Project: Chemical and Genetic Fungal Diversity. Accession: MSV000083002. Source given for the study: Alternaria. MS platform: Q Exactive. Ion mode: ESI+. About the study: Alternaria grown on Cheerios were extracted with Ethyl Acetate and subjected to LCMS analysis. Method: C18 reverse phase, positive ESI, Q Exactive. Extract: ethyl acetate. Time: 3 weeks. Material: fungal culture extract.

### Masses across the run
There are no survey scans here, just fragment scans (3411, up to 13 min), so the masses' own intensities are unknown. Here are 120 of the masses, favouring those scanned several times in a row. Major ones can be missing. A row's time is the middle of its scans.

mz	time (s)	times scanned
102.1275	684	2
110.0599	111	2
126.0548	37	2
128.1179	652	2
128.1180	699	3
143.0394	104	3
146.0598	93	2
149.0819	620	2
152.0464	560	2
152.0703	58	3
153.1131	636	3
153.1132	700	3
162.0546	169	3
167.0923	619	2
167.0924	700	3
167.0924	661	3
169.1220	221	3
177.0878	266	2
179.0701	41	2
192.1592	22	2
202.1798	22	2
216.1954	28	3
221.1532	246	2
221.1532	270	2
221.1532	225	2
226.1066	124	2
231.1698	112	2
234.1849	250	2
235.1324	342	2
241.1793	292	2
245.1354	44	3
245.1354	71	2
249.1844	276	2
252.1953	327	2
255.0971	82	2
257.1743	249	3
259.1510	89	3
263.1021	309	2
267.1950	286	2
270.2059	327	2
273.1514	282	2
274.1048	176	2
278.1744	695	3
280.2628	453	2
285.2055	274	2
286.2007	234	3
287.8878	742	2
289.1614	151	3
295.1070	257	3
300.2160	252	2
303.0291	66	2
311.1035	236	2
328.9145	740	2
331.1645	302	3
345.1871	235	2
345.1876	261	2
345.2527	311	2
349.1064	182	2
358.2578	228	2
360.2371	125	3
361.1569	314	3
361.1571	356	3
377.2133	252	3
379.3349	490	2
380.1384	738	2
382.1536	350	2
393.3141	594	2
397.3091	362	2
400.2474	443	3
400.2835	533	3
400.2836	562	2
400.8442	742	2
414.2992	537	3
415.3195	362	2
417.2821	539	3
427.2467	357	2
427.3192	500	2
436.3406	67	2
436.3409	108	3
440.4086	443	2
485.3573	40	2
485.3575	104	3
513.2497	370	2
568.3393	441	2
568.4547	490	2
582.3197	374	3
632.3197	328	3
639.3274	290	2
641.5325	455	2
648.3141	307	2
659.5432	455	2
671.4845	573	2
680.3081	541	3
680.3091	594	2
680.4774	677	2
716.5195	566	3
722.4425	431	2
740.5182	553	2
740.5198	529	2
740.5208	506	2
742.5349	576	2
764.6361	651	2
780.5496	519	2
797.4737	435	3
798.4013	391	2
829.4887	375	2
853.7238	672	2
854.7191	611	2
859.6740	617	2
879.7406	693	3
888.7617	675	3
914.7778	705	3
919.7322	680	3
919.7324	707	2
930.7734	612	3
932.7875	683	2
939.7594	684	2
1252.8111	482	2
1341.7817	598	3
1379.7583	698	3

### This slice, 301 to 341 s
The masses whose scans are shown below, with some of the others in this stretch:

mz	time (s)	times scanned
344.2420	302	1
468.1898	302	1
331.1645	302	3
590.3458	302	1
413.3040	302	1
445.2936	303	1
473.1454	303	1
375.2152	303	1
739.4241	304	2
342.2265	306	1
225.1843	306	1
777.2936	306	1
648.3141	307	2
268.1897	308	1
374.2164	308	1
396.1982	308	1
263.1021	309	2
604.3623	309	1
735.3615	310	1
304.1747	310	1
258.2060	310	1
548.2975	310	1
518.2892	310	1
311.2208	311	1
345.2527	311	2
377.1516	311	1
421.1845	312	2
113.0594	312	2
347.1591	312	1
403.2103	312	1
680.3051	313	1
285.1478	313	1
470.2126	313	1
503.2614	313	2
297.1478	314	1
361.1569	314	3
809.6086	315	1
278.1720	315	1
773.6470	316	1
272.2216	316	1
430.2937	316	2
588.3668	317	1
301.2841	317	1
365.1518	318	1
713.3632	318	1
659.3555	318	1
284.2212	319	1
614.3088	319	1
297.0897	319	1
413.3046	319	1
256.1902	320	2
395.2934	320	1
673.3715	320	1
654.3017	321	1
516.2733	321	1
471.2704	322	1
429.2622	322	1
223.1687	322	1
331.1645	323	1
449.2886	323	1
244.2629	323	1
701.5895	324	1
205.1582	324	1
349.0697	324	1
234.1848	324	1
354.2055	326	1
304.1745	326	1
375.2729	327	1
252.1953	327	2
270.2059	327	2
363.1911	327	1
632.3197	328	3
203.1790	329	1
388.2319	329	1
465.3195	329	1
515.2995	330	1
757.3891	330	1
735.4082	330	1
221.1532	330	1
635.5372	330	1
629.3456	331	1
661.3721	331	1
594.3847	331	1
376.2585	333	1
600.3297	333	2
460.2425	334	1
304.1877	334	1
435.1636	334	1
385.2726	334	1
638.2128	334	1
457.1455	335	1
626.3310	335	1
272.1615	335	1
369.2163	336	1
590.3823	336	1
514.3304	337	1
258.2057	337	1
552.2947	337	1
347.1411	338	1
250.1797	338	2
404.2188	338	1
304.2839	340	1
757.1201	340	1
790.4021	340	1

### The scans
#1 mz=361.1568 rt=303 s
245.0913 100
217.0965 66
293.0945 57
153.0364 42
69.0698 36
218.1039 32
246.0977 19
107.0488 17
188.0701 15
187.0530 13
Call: Putatively Fusaperazine E (C19H24N2O3S, [M+H]+): CSC1C(=O)N(C)C(=Cc2ccc(OCC=C(C)C)cc2)C(=O)N1C.
Peaks:
- 69.0698 C5H9+ (piece *CC=C(C)C)
- 107.0488 C7H7O+
- 153.0364 C8H9OS+
- 188.0701 C11H10NO2+ loss of C8H15NOS
- 217.0965 C12H13N2O2+ loss of C7H12OS
- 218.1039 C12H14N2O2+•
- 245.0913 C13H13N2O3+ loss of C6H12S
- 293.0945 C14H17N2O3S+ (piece *Oc1ccc(C=C2C(=O)N(C)C(SC)C(=O)N2C)cc1)

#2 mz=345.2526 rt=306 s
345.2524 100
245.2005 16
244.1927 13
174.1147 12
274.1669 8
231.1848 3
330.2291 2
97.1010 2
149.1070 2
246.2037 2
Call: Likely formula C21H32N2O2 ([M+H]+, ion C21H33N2O2+). Confidence 0.75.
Peaks:
- 97.1010 C7H13+
- 149.1070 C9H13N2+ loss of C12H20O2
- 174.1147 C11H14N2+•
- 231.1848 C15H23N2+ loss of C6H10O2
- 244.1927 C16H24N2+•
- 245.2005 C16H25N2+ loss of C5H8O2
- 274.1669 C16H22N2O2+•
- 330.2291 C20H30N2O2+•
- 345.2524 C21H33N2O2+ precursor

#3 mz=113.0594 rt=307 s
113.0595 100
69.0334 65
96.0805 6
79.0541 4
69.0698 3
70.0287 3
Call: The ion is C6H9O2+. May be an in-source fragment. Confidence 1.00.
Peaks:
- 69.0334 C4H5O+ loss of C2H4O
- 69.0698 C5H9+ loss of CO2
- 113.0595 C6H9O2+ precursor

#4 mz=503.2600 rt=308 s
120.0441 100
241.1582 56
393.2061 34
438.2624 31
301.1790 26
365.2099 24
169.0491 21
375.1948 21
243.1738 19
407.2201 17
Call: Fragments with one fitting formula: 169.0491 C8H9O4+.

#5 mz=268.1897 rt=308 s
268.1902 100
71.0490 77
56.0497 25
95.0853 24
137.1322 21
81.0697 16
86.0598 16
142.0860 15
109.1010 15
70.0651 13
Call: The ion is C15H26NO3+. Confidence 0.92.
Peaks:
- 56.0497 C3H6N+
- 70.0651 C4H8N+ loss of C11H18O3
- 71.0490 C4H7O+ loss of C11H19NO2
- 81.0697 C6H9+ loss of C9H17NO3
- 86.0598 C4H8NO+ loss of C11H18O2
- 95.0853 C7H11+ loss of C8H15NO3
- 109.1010 C8H13+ loss of C7H13NO3
- 137.1322 C10H17+ loss of C5H9NO3
- 142.0860 C7H12NO2+ loss of C8H14O
- 268.1902 C15H26NO3+ precursor

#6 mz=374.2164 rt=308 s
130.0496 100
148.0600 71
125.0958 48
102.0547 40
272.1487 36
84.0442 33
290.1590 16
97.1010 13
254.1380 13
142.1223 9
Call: Likely formula C18H31NO7 ([M+H]+, ion C18H32NO7+). Confidence 0.99.
Peaks:
- 84.0442 C4H6NO+
- 97.1010 C7H13+
- 102.0547 C4H8NO2+
- 125.0958 C8H13O+
- 130.0496 C5H8NO3+
- 142.1223 C8H16NO+
- 148.0600 C5H10NO4+
- 254.1380 C13H20NO4+ loss of C5H12O3
- 272.1487 C13H22NO5+ loss of C5H10O2
- 290.1590 C13H24NO6+ loss of C5H8O

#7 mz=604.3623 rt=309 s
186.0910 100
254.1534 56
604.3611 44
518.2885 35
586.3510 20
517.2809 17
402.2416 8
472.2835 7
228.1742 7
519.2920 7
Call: The ion is C37H50NO6+. Confidence 0.97.
Peaks:
- 186.0910 C12H12NO+
- 228.1742 C16H22N+
- 254.1534 C17H20NO+
- 402.2416 C27H32NO2+
- 472.2835 C31H38NO3+ loss of C6H12O3
- 517.2809 C32H39NO5+•
- 518.2885 C32H40NO5+ loss of C5H10O
- 586.3510 C37H48NO5+ loss of H2O
- 604.3611 C37H50NO6+ precursor

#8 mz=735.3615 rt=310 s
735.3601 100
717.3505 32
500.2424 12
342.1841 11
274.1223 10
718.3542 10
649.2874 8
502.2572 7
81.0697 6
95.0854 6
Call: Mass differences fit H2O to 717.3505. Fragments with one fitting formula: 95.0854 C7H11+, 81.0697 C6H9+. Tentative formulas, best first: C44H51N2O8+, score 0.47; C42H52N2NaO8+, score 0.37.

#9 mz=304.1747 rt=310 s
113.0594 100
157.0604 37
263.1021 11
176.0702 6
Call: The ion is C14H26NO6+. Confidence 0.90.
Peaks:
- 113.0594 C6H9O2+ loss of C8H17NO4

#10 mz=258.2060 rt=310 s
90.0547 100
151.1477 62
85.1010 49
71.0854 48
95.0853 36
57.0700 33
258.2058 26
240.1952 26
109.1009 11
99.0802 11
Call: Likely formula C14H27NO3 ([M+H]+, ion C14H28NO3+). Confidence 0.80.
Peaks:
- 57.0700 C4H9+
- 71.0854 C5H11+ loss of C9H17NO3
- 85.1010 C6H13+ loss of C8H15NO3
- 90.0547 C3H8NO2+ loss of C11H20O
- 95.0853 C7H11+ loss of C7H17NO3
- 99.0802 C6H11O+ loss of C8H17NO2
- 109.1009 C8H13+ loss of C6H15NO3
- 151.1477 C11H19+ loss of C3H9NO3
- 240.1952 C14H26NO2+ loss of H2O
- 258.2058 C14H28NO3+ precursor

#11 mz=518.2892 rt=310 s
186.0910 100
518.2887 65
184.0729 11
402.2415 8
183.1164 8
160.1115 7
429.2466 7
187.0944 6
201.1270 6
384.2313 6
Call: Tentative formulas, best first: C32H40NO5+, score 0.80. Assuming C32H40NO5+: assigned product ions: 402.2415 C27H32NO2+, 384.2313 C27H30NO+, 201.1270 C14H17O+, 186.0910 C12H12NO+, 183.1164 C14H15+, 160.1115 C11H14N+.

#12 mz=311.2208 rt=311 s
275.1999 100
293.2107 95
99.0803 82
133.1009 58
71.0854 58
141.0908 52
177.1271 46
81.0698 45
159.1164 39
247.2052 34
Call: The ion is C18H31O4+. Confidence 1.00.
Peaks:
- 71.0854 C5H11+
- 81.0698 C6H9+
- 99.0803 C6H11O+
- 133.1009 C10H13+ loss of C8H18O4
- 141.0908 C8H13O2+ loss of C10H18O2
- 159.1164 C12H15+
- 177.1271 C12H17O+ loss of C6H14O3
- 247.2052 C17H27O+ loss of CH2O2 + H2O
- 275.1999 C18H27O2+ loss of 2 H2O
- 293.2107 C18H29O3+ loss of H2O

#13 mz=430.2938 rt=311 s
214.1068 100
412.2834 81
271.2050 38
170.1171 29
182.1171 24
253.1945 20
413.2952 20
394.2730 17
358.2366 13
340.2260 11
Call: Level 3: C26H39NO4 | [M+H]+ | n1(C)c(O)c(C(=O)C2C3C(C)CC(C)CC3C=CC2C2(C)OC2C)c(O)c1C(C)CC or isomer.
Peaks:
- 170.1171 C9H16NO2+
- 182.1171 C10H16NO2+
- 214.1068 C10H16NO4+
- 340.2260 C22H30NO2+ loss of C4H10O2
- 358.2366 C22H32NO3+ loss of C4H8O
- 394.2730 C26H36NO2+ loss of 2 H2O
- 412.2834 C26H38NO3+ loss of H2O

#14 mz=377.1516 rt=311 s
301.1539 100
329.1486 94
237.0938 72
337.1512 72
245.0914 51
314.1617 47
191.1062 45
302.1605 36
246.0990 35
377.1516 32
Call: Likely metal adduct ion. Confidence 0.58.

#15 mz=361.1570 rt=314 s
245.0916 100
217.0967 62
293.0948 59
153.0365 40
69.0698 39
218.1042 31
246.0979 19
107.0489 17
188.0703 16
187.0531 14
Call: [M+H]+ of Fusaperazine E (C19H24N2O3S); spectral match. CSC1C(=O)N(C)C(=Cc2ccc(OCC=C(C)C)cc2)C(=O)N1C.
Peaks:
- 69.0698 C5H9+ (piece *CC=C(C)C)
- 107.0489 C7H7O+
- 153.0365 C8H9OS+
- 188.0703 C11H10NO2+ loss of C8H15NOS
- 217.0967 C12H13N2O2+ loss of C7H12OS
- 218.1042 C12H14N2O2+•
- 245.0916 C13H13N2O3+ loss of C6H12S
- 293.0948 C14H17N2O3S+ (piece *Oc1ccc(C=C2C(=O)N(C)C(SC)C(=O)N2C)cc1)

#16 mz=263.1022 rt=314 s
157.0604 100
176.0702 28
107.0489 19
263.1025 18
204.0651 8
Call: The ion is C13H15N2O4+. Confidence 0.96.
Peaks:
- 107.0489 C7H7O+ loss of C6H8N2O3
- 157.0604 C6H9N2O3+ loss of C7H6O
- 176.0702 C10H10NO2+ loss of C3H5NO2
- 204.0651 C11H10NO3+ loss of C2H5NO
- 263.1025 C13H15N2O4+ precursor

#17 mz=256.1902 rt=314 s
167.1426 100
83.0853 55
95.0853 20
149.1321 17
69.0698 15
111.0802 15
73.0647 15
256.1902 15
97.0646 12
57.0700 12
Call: The ion is C14H26NO3+. Confidence 1.00.
Peaks:
- 57.0700 C4H9+ loss of C10H17NO3
- 69.0698 C5H9+ loss of C9H17NO3
- 73.0647 C4H9O+ loss of C10H17NO2
- 83.0853 C6H11+ loss of C8H15NO3
- 95.0853 C7H11+ loss of C7H15NO3
- 97.0646 C6H9O+ loss of C8H17NO2
- 111.0802 C7H11O+ loss of C7H15NO2
- 149.1321 C11H17+ loss of C3H9NO3
- 167.1426 C11H19O+ loss of C3H7NO2
- 256.1902 C14H26NO3+ precursor

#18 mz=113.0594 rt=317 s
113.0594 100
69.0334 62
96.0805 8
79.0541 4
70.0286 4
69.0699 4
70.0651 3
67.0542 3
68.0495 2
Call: The ion is C6H9O2+. May be an in-source fragment. Confidence 1.00.
Peaks:
- 67.0542 C5H7+ loss of CH2O2
- 69.0334 C4H5O+ loss of C2H4O
- 69.0699 C5H9+ loss of CO2
- 113.0594 C6H9O2+ precursor

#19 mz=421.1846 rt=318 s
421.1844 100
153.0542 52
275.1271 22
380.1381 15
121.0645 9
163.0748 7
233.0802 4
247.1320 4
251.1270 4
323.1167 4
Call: Likely formula C22H28O8 ([M+H]+, ion C22H29O8+). Confidence 0.99.
Peaks:
- 121.0645 C8H9O+
- 153.0542 C8H9O3+
- 163.0748 C10H11O2+
- 233.0802 C13H13O4+ loss of C9H16O4
- 247.1320 C15H19O3+ loss of C7H10O5
- 251.1270 C14H19O4+ loss of C8H10O4
- 275.1271 C16H19O4+ loss of C6H10O4
- 421.1844 C22H29O8+ precursor
Candidates for C22H28O8 [M+H]+, with the chance of each:
- Emerone A, Cc1oc(=O)c2c(c1C)OC1(C)C(O)C(=O)C3(O)C(C)(C)C(=O)CC3(O)C(C)C1C2 0.14
- Aspertetranone C, Cc1oc(=O)c2c(c1C)OC1(C)C(C2)C(C)C2(O)CC(=O)C(C)(C)C(=O)C2(O)C1O 0.09
- not listed 0.77

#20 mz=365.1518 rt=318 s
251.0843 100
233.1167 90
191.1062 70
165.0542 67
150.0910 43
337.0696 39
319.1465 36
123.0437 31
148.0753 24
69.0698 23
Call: Likely calcium adduct ion: CaC12H29N4O4S+. Confidence 0.53.

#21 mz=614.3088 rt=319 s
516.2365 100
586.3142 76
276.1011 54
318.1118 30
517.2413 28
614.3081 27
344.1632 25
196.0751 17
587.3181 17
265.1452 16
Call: Tentative composition C37H44NO7+. This ion alone may not settle the call. Confidence 0.61.
Peaks:
- 196.0751 C13H10NO+
- 265.1452 C18H19NO+•
- 276.1011 C18H14NO2+
- 318.1118 C20H16NO3+
- 344.1632 C23H22NO2+
- 516.2365 C31H34NO6+ loss of C6H10O
- 586.3142 C36H44NO6+ loss of CO
- 614.3081 C37H44NO7+ precursor

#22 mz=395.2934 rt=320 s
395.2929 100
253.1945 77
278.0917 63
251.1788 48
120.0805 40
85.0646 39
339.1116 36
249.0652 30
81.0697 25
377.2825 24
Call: Mass differences fit H2O to 377.2825. Fragments with one fitting formula: 120.0805 C8H10N+, 85.0646 C5H9O+, 81.0697 C6H9+.

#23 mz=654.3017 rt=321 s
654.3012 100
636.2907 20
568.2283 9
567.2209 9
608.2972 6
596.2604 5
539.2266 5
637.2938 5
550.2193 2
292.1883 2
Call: Tentative composition C37H45NNaO8+. Confidence 0.57.
Peaks:
- 292.1883 C15H27NNaO3+
- 539.2266 C31H34NNaO6+•
- 550.2193 C32H33NNaO6+ loss of C5H12O2
- 567.2209 C32H34NNaO7+•
- 568.2283 C32H35NNaO7+ loss of C5H10O
- 596.2604 C34H39NNaO7+ loss of C3H6O
- 608.2972 C36H43NNaO6+ loss of CH2O2
- 636.2907 C37H43NNaO7+ loss of H2O
- 654.3012 C37H45NNaO8+ precursor

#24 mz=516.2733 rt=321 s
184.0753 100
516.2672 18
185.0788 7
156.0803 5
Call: Tentative formulas, best first: C32H38NO5+, score 0.80; C24H42N3O7S+, score 0.20. Assuming C32H38NO5+: fragments: 184.0753 C12H10NO+, 156.0803 C11H10N+.

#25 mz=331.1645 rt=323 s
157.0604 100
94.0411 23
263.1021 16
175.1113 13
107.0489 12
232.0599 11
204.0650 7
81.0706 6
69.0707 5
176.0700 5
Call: [M+H]+ of C18H22N2O4; best candidate, uncertain: Saroclazine C, CC(C)=CCOc1ccc(CC2C(=O)N(C)C(=O)C(=O)N2C)cc1. Confidence 0.53.
Peaks:
- 69.0707 C5H9+
- 81.0706 C6H9+
- 94.0411 C6H6O+•
- 107.0489 C7H7O+
- 157.0604 C6H9N2O3+ loss of C12H14O
- 175.1113 C12H15O+ loss of C6H8N2O3
- 176.0700 C10H10NO2+ loss of C8H13NO2
- 204.0650 C11H10NO3+ loss of C7H13NO
- 232.0599 C12H10NO4+ loss of C6H13N
- 263.1021 C13H15N2O4+ loss of C5H8
Candidates for C18H22N2O4 [M+H]+, with the chance of each:
- Saroclazine C, CC(C)=CCOc1ccc(CC2C(=O)N(C)C(=O)C(=O)N2C)cc1 0.53
- not listed 0.47

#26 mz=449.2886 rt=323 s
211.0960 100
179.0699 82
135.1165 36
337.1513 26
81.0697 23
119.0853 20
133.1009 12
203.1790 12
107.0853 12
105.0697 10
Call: [M+H]+ of C26H40O6; best candidate, uncertain: COC(=O)C1=C(C)C(C)(CC=C(C)CCC=C(C)CCC(O)C(C)(C)O)C(O)=C(C)C1=O. Confidence 0.62. Likely class: Prenol lipids.
Peaks:
- 81.0697 C6H9+
- 105.0697 C8H9+
- 107.0853 C8H11+
- 119.0853 C9H11+
- 133.1009 C10H13+
- 135.1165 C10H15+
- 179.0699 C10H11O3+
- 203.1790 C15H23+
- 211.0960 C11H15O4+
Candidates for C26H40O6 [M+H]+, with the chance of each:
- COC(=O)C1=C(C)C(C)(CC=C(C)CCC=C(C)CCC(O)C(C)(C)O)C(O)=C(C)C1=O 0.62
- COC(=O)C1=C(C)C(C)(CC=C(C)CCC2C(C)(O)CCC(O)C2(C)C)C(=O)C(C)=C1O 0.07
- not listed 0.31

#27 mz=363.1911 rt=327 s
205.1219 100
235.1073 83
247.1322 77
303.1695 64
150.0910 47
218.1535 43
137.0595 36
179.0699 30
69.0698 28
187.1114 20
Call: Mass differences fit C2H4O2 to 303.1695. Fragments with one fitting formula: 150.0910 C9H12NO+, 137.0595 C8H9O2+, 69.0698 C5H9+. Tentative formulas, best first: C19H27N2O5+, score 0.45.

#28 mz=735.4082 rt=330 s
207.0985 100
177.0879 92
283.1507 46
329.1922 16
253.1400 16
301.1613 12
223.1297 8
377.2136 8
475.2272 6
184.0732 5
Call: Not annotated.

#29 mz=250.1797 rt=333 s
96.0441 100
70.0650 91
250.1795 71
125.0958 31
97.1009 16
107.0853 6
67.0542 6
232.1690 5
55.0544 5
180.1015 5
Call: [M+H]+ of C15H23NO2; best candidate, uncertain: 1-(2,3-dihydro-1H-pyrrol-1-yl)-2-methyldec-8-ene-1,3-dione, CC=CCCCCC(=O)C(C)C(=O)N1C=CCC1. Confidence 0.51.
Peaks:
- 55.0544 C4H7+ loss of C11H17NO2
- 67.0542 C5H7+ loss of C10H17NO2
- 70.0650 C4H8N+ loss of C11H16O2
- 96.0441 C5H6NO+ loss of C10H18O
- 97.1009 C7H13+ loss of C8H11NO2
- 107.0853 C8H11+ loss of C7H13NO2
- 125.0958 C8H13O+ loss of C7H11NO
- 180.1015 C10H14NO2+ loss of C5H10
- 232.1690 C15H22NO+ loss of H2O
- 250.1795 C15H24NO2+ precursor
Candidates for C15H23NO2 [M+H]+, with the chance of each:
- 1-(2,3-dihydro-1H-pyrrol-1-yl)-2-methyldec-8-ene-1,3-dione, CC=CCCCCC(=O)C(C)C(=O)N1C=CCC1 0.51
- not listed 0.49

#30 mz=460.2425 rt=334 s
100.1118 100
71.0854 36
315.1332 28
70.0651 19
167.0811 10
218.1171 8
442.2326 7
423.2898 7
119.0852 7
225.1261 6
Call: Fragments with one fitting formula: 167.0811 C8H11N2O2+, 119.0852 C9H11+, 100.1118 C6H14N+, 71.0854 C5H11+, 70.0651 C4H8N+. Tentative formulas, best first: C24H34N3O6+, score 0.44.

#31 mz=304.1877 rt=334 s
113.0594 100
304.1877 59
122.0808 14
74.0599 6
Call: Fragments with one fitting formula: 122.0808 C4H12NO3+, 113.0594 C6H9O2+, 74.0599 C3H8NO+.

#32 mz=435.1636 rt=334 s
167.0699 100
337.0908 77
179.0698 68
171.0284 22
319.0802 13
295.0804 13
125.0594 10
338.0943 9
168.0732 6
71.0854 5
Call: Tentative composition C22H27O9+. Confidence 0.65.
Peaks:
- 71.0854 C5H11+
- 125.0594 C7H9O2+
- 167.0699 C9H11O3+
- 171.0284 C7H7O5+
- 179.0698 C10H11O3+
- 295.0804 C14H15O7+ loss of C8H12O2
- 319.0802 C16H15O7+ loss of C6H12O2
- 337.0908 C16H17O8+ loss of C6H10O

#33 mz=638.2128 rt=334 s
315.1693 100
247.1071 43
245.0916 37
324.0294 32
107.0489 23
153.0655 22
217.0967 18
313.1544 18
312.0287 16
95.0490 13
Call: Fragments with one fitting formula: 153.0655 C7H9N2O2+, 107.0489 C7H7O+, 95.0490 C6H7O+.

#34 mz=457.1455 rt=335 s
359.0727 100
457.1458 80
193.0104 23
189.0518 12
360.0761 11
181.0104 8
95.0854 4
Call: Likely formula C22H26O9 ([M+Na]+, ion C22H26NaO9+). Confidence 0.75.
Peaks:
- 95.0854 C7H11+
- 181.0104 C6H6NaO5+
- 189.0518 C9H10NaO3+
- 193.0104 C7H6NaO5+
- 359.0727 C16H16NaO8+ loss of C6H10O
- 457.1458 C22H26NaO9+ precursor

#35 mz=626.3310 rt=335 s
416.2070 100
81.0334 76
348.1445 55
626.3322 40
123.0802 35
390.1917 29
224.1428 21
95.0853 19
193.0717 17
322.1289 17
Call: Tentative composition C35H48NO9+. Confidence 0.68.
Peaks:
- 81.0334 C5H5O+
- 95.0853 C7H11+
- 123.0802 C8H11O+
- 224.1428 C16H18N+
- 322.1289 C16H20NO6+
- 348.1445 C18H22NO6+
- 416.2070 C23H30NO6+
- 626.3322 C35H48NO9+ precursor
Candidates for C35H47NO9 [M+H]+, with the chance of each:
- Rhizoxin, COC(C(C)=CC=CC(C)=Cc1coc(C)n1)C(C)C1CC(O)C2(C)OC2C=CC(C)C2CC(CC(=O)O2)CC2OC2C(=O)O1 0.10
- not listed 0.90

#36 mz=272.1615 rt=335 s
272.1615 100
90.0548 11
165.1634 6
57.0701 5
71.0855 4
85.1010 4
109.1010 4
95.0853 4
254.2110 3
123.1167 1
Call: Comes out with scan 29, and together they fit one molecule, C15H23NO2, as [M+H]+ there and [M+Na]+ here. So this ion is probably C15H23NNaO2+.
Peaks:
- 57.0701 C4H9+
- 71.0855 C5H11+
- 85.1010 C6H13+ loss of C9H10NNaO2
- 90.0548 C3H8NO2+ loss of C12H15Na
- 95.0853 C7H11+ loss of C8H12NNaO2
- 109.1010 C8H13+ loss of C7H10NNaO2
- 123.1167 C9H15+ loss of C6H8NNaO2
- 165.1634 C12H21+ loss of C3H2NNaO2
- 272.1615 C15H23NNaO2+ precursor

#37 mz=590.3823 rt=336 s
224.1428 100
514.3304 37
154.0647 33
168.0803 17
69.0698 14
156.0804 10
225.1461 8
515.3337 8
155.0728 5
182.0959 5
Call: Tentative formulas, best first: C37H52NO5+, score 0.68. Assuming C37H52NO5+: fragment formulas: 514.3304 C34H44NO3+, 224.1428 C16H18N+, 182.0959 C13H12N+, 168.0803 C12H10N+, 156.0804 C11H10N+, 154.0647 C11H8N+, 69.0698 C5H9+.

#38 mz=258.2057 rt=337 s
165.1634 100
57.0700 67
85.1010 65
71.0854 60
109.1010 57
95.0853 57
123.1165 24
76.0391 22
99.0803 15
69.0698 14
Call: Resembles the [M+H-H2O]+ spectrum of 3-hydroxylauroyl glycine (CCCCCCCCCC(O)CC(=O)NCC(=O)O, m/z 256.1907); the precursor differs by +H2. (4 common, 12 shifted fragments) That gives C14H28NO3+. Treat the relationship as a lead only.
Peaks:
- 57.0700 C4H9+
- 69.0698 C5H9+ loss of C9H19NO3
- 71.0854 C5H11+ loss of C9H17NO3
- 76.0391 C2H6NO2+ loss of C12H22O
- 85.1010 C6H13+ loss of C8H15NO3
- 95.0853 C7H11+ loss of C7H17NO3
- 99.0803 C6H11O+ loss of C8H17NO2
- 109.1010 C8H13+ loss of C6H15NO3
- 123.1165 C9H15+ loss of C5H13NO3
- 165.1634 C12H21+ loss of C2H7NO3

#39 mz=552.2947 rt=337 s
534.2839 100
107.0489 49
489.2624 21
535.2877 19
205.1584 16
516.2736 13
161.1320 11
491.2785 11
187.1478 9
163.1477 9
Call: Tentative composition C32H42NO7+. This ion alone may not settle the call. Confidence 0.82.
Peaks:
- 107.0489 C7H7O+
- 161.1320 C12H17+
- 163.1477 C12H19+
- 187.1478 C14H19+
- 205.1584 C14H21O+
- 489.2624 C31H37O5+ loss of CH5NO2
- 491.2785 C31H39O5+ loss of CH3NO2
- 516.2736 C32H38NO5+ loss of 2 H2O
- 534.2839 C32H40NO6+ loss of H2O

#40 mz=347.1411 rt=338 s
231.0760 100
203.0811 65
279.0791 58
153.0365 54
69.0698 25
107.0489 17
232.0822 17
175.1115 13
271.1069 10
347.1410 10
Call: Likely formula C18H22N2O3S ([M+H]+, ion C18H23N2O3S+). Confidence 0.97.
Peaks:
- 69.0698 C5H9+
- 107.0489 C7H7O+
- 153.0365 C8H9OS+ loss of C10H14N2O2
- 175.1115 C12H15O+ loss of C6H8N2O2S
- 203.0811 C11H11N2O2+ loss of C7H12OS
- 231.0760 C12H11N2O3+ loss of C6H12S
- 271.1069 C15H15N2O3+ loss of C3H8S
- 279.0791 C13H15N2O3S+ loss of C5H8
- 347.1410 C18H23N2O3S+ precursor
Candidates for C18H22N2O3S [M+H]+, with the chance of each:
- CSC1NC(=O)C(=Cc2ccc(OCC=C(C)C)cc2)N(C)C1=O (in silico) 0.10
- CSC1C(=O)NC(=Cc2ccc(OCC=C(C)C)cc2)C(=O)N1C (in silico) 0.04
- not listed 0.86

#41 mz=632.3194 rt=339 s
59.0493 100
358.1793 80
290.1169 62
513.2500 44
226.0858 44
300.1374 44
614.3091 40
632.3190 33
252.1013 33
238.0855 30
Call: Likely formula C37H45NO8 ([M+H]+, ion C37H46NO8+). A better scan would help confirm this. Confidence 0.73.
Peaks:
- 59.0493 C3H7O+
- 226.0858 C14H12NO2+
- 238.0855 C15H12NO2+
- 252.1013 C16H14NO2+
- 290.1169 C19H16NO2+
- 300.1374 C21H18NO+
- 358.1793 C24H24NO2+
- 513.2500 C32H35NO5+•
- 614.3091 C37H44NO7+ loss of H2O
- 632.3190 C37H46NO8+ precursor

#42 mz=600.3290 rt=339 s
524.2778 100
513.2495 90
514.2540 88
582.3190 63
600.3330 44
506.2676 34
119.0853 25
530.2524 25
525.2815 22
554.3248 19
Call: Tentative composition C37H46NO6+. A better scan would help confirm this. Confidence 0.66.
Peaks:
- 119.0853 C9H11+
- 506.2676 C34H36NO3+
- 513.2495 C32H35NO5+•
- 524.2778 C34H38NO4+ loss of C3H8O2
- 530.2524 C32H36NO6+ loss of C5H10
- 554.3248 C36H44NO4+ loss of CH2O2
- 582.3190 C37H44NO5+ loss of H2O
- 600.3330 C37H46NO6+ precursor

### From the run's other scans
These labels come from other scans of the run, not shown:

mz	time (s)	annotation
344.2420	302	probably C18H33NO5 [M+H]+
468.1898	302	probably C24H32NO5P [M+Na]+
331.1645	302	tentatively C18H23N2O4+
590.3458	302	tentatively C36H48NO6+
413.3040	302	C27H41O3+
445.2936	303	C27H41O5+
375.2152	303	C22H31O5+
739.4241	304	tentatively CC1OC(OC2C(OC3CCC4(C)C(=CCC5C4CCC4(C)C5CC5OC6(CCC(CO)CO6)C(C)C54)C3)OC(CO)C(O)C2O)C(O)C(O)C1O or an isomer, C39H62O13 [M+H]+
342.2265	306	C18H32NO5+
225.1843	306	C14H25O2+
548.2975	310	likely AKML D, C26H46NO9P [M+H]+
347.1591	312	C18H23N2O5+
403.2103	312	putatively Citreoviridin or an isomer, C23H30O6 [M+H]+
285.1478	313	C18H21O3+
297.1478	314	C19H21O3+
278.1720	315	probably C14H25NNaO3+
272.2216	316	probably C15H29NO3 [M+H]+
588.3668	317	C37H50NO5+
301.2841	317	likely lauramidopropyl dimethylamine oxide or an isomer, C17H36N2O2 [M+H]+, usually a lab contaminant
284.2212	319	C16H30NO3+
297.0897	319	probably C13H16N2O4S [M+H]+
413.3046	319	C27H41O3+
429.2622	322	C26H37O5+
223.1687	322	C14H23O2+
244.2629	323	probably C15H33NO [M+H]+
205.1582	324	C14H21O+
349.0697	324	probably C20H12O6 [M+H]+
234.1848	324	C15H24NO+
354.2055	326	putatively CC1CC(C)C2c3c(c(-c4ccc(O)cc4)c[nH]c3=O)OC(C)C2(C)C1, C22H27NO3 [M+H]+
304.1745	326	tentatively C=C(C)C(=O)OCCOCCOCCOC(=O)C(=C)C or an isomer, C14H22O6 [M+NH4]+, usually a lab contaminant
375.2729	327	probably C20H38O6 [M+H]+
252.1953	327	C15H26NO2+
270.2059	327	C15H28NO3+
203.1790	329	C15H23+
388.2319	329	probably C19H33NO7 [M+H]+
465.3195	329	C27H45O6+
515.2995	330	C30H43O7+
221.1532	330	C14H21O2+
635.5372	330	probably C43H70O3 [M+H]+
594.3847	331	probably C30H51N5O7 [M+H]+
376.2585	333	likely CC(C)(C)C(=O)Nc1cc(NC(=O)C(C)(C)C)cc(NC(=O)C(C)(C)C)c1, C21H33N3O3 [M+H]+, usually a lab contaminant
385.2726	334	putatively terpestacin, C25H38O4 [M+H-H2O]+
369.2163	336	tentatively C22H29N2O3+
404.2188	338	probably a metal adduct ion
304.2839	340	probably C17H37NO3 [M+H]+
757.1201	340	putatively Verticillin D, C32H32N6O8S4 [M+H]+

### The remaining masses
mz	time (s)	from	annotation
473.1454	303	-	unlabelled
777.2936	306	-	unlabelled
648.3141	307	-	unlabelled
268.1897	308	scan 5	C15H26NO3+
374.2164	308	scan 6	probably C18H31NO7 [M+H]+
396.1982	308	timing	probably [M+Na]+ of the molecule that gives 374.2164 (C18H31NO7)
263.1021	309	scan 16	C13H15N2O4+
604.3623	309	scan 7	C37H50NO6+
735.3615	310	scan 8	unlabelled
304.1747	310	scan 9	C14H26NO6+
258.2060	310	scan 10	probably C14H27NO3 [M+H]+
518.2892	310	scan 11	unlabelled
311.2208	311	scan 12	C18H31O4+
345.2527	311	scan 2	probably C21H32N2O2 [M+H]+
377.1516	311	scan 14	probably a metal adduct ion
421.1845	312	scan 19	probably C22H28O8 [M+H]+
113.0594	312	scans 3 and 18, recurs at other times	C6H9O2+ (perhaps background, or a peak's tail)
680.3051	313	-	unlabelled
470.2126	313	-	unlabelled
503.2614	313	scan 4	unlabelled
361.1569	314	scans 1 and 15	putatively Fusaperazine E, C19H24N2O3S [M+H]+
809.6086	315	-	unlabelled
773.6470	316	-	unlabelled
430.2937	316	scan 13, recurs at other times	tentatively CCC(C)c1c(O)c(C(=O)C2C3C(C)CC(C)CC3C=CC2C2(C)OC2C)c(O)n1C or an isomer, C26H39NO4 [M+H]+ (perhaps background, or a peak's tail)
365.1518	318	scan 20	probably a calcium adduct ion
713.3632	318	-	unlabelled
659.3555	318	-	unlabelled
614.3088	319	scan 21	tentatively C37H44NO7+
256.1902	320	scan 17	C14H26NO3+
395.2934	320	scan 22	unlabelled
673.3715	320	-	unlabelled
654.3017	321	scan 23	tentatively C37H45NNaO8+
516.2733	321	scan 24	unlabelled
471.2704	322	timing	probably [M+Na]+ of the molecule that gives 449.2886 (C26H40O6)
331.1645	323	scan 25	tentatively Saroclazine C, C18H22N2O4 [M+H]+
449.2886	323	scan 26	tentatively COC(=O)C1=C(C)C(C)(CC=C(C)CCC=C(C)CCC(O)C(C)(C)O)C(O)=C(C)C1=O, C26H40O6 [M+H]+
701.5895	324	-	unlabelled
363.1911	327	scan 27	unlabelled
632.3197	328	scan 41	probably C37H45NO8 [M+H]+
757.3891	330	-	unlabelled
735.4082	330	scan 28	unlabelled
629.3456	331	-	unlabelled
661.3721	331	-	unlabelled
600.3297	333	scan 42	tentatively C37H46NO6+
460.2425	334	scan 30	unlabelled
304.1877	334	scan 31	unlabelled
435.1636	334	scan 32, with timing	probably [M+H]+ of the molecule that gives 457.1455 (C22H26O9)
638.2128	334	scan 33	unlabelled
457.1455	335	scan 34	probably C22H26O9 [M+Na]+
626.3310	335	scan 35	tentatively C35H48NO9+
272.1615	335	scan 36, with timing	probably [M+Na]+ of the molecule that gives 250.1797 (C15H23NO2)
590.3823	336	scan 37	unlabelled
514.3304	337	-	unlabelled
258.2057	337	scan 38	C14H28NO3+
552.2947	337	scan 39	tentatively C32H42NO7+
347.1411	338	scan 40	probably C18H22N2O3S [M+H]+
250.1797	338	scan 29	tentatively 1-(2,3-dihydro-1H-pyrrol-1-yl)-2-methyldec-8-ene-1,3-dione, C15H23NO2 [M+H]+
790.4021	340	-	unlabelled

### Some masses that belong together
- At 308 s, 2 masses probably come from one molecule, C18H31NO7: 374.2164 [M+H]+ and 396.1982 [M+Na]+.
- At 323 s, 2 masses probably come from one molecule, tentatively COC(=O)C1=C(C)C(C)(CC=C(C)CCC=C(C)CCC(O)C(C)(C)O)C(O)=C(C)C1=O (C26H40O6): 449.2886 [M+H]+ and 471.2704 [M+Na]+.
- At 335 s, 2 masses probably come from one molecule, C22H26O9: 457.1455 [M+Na]+ and 435.1636 [M+H]+.
- At 338 s, 2 masses probably come from one molecule, tentatively 1-(2,3-dihydro-1H-pyrrol-1-yl)-2-methyldec-8-ene-1,3-dione (C15H23NO2): 250.1797 [M+H]+ and 272.1615 [M+Na]+.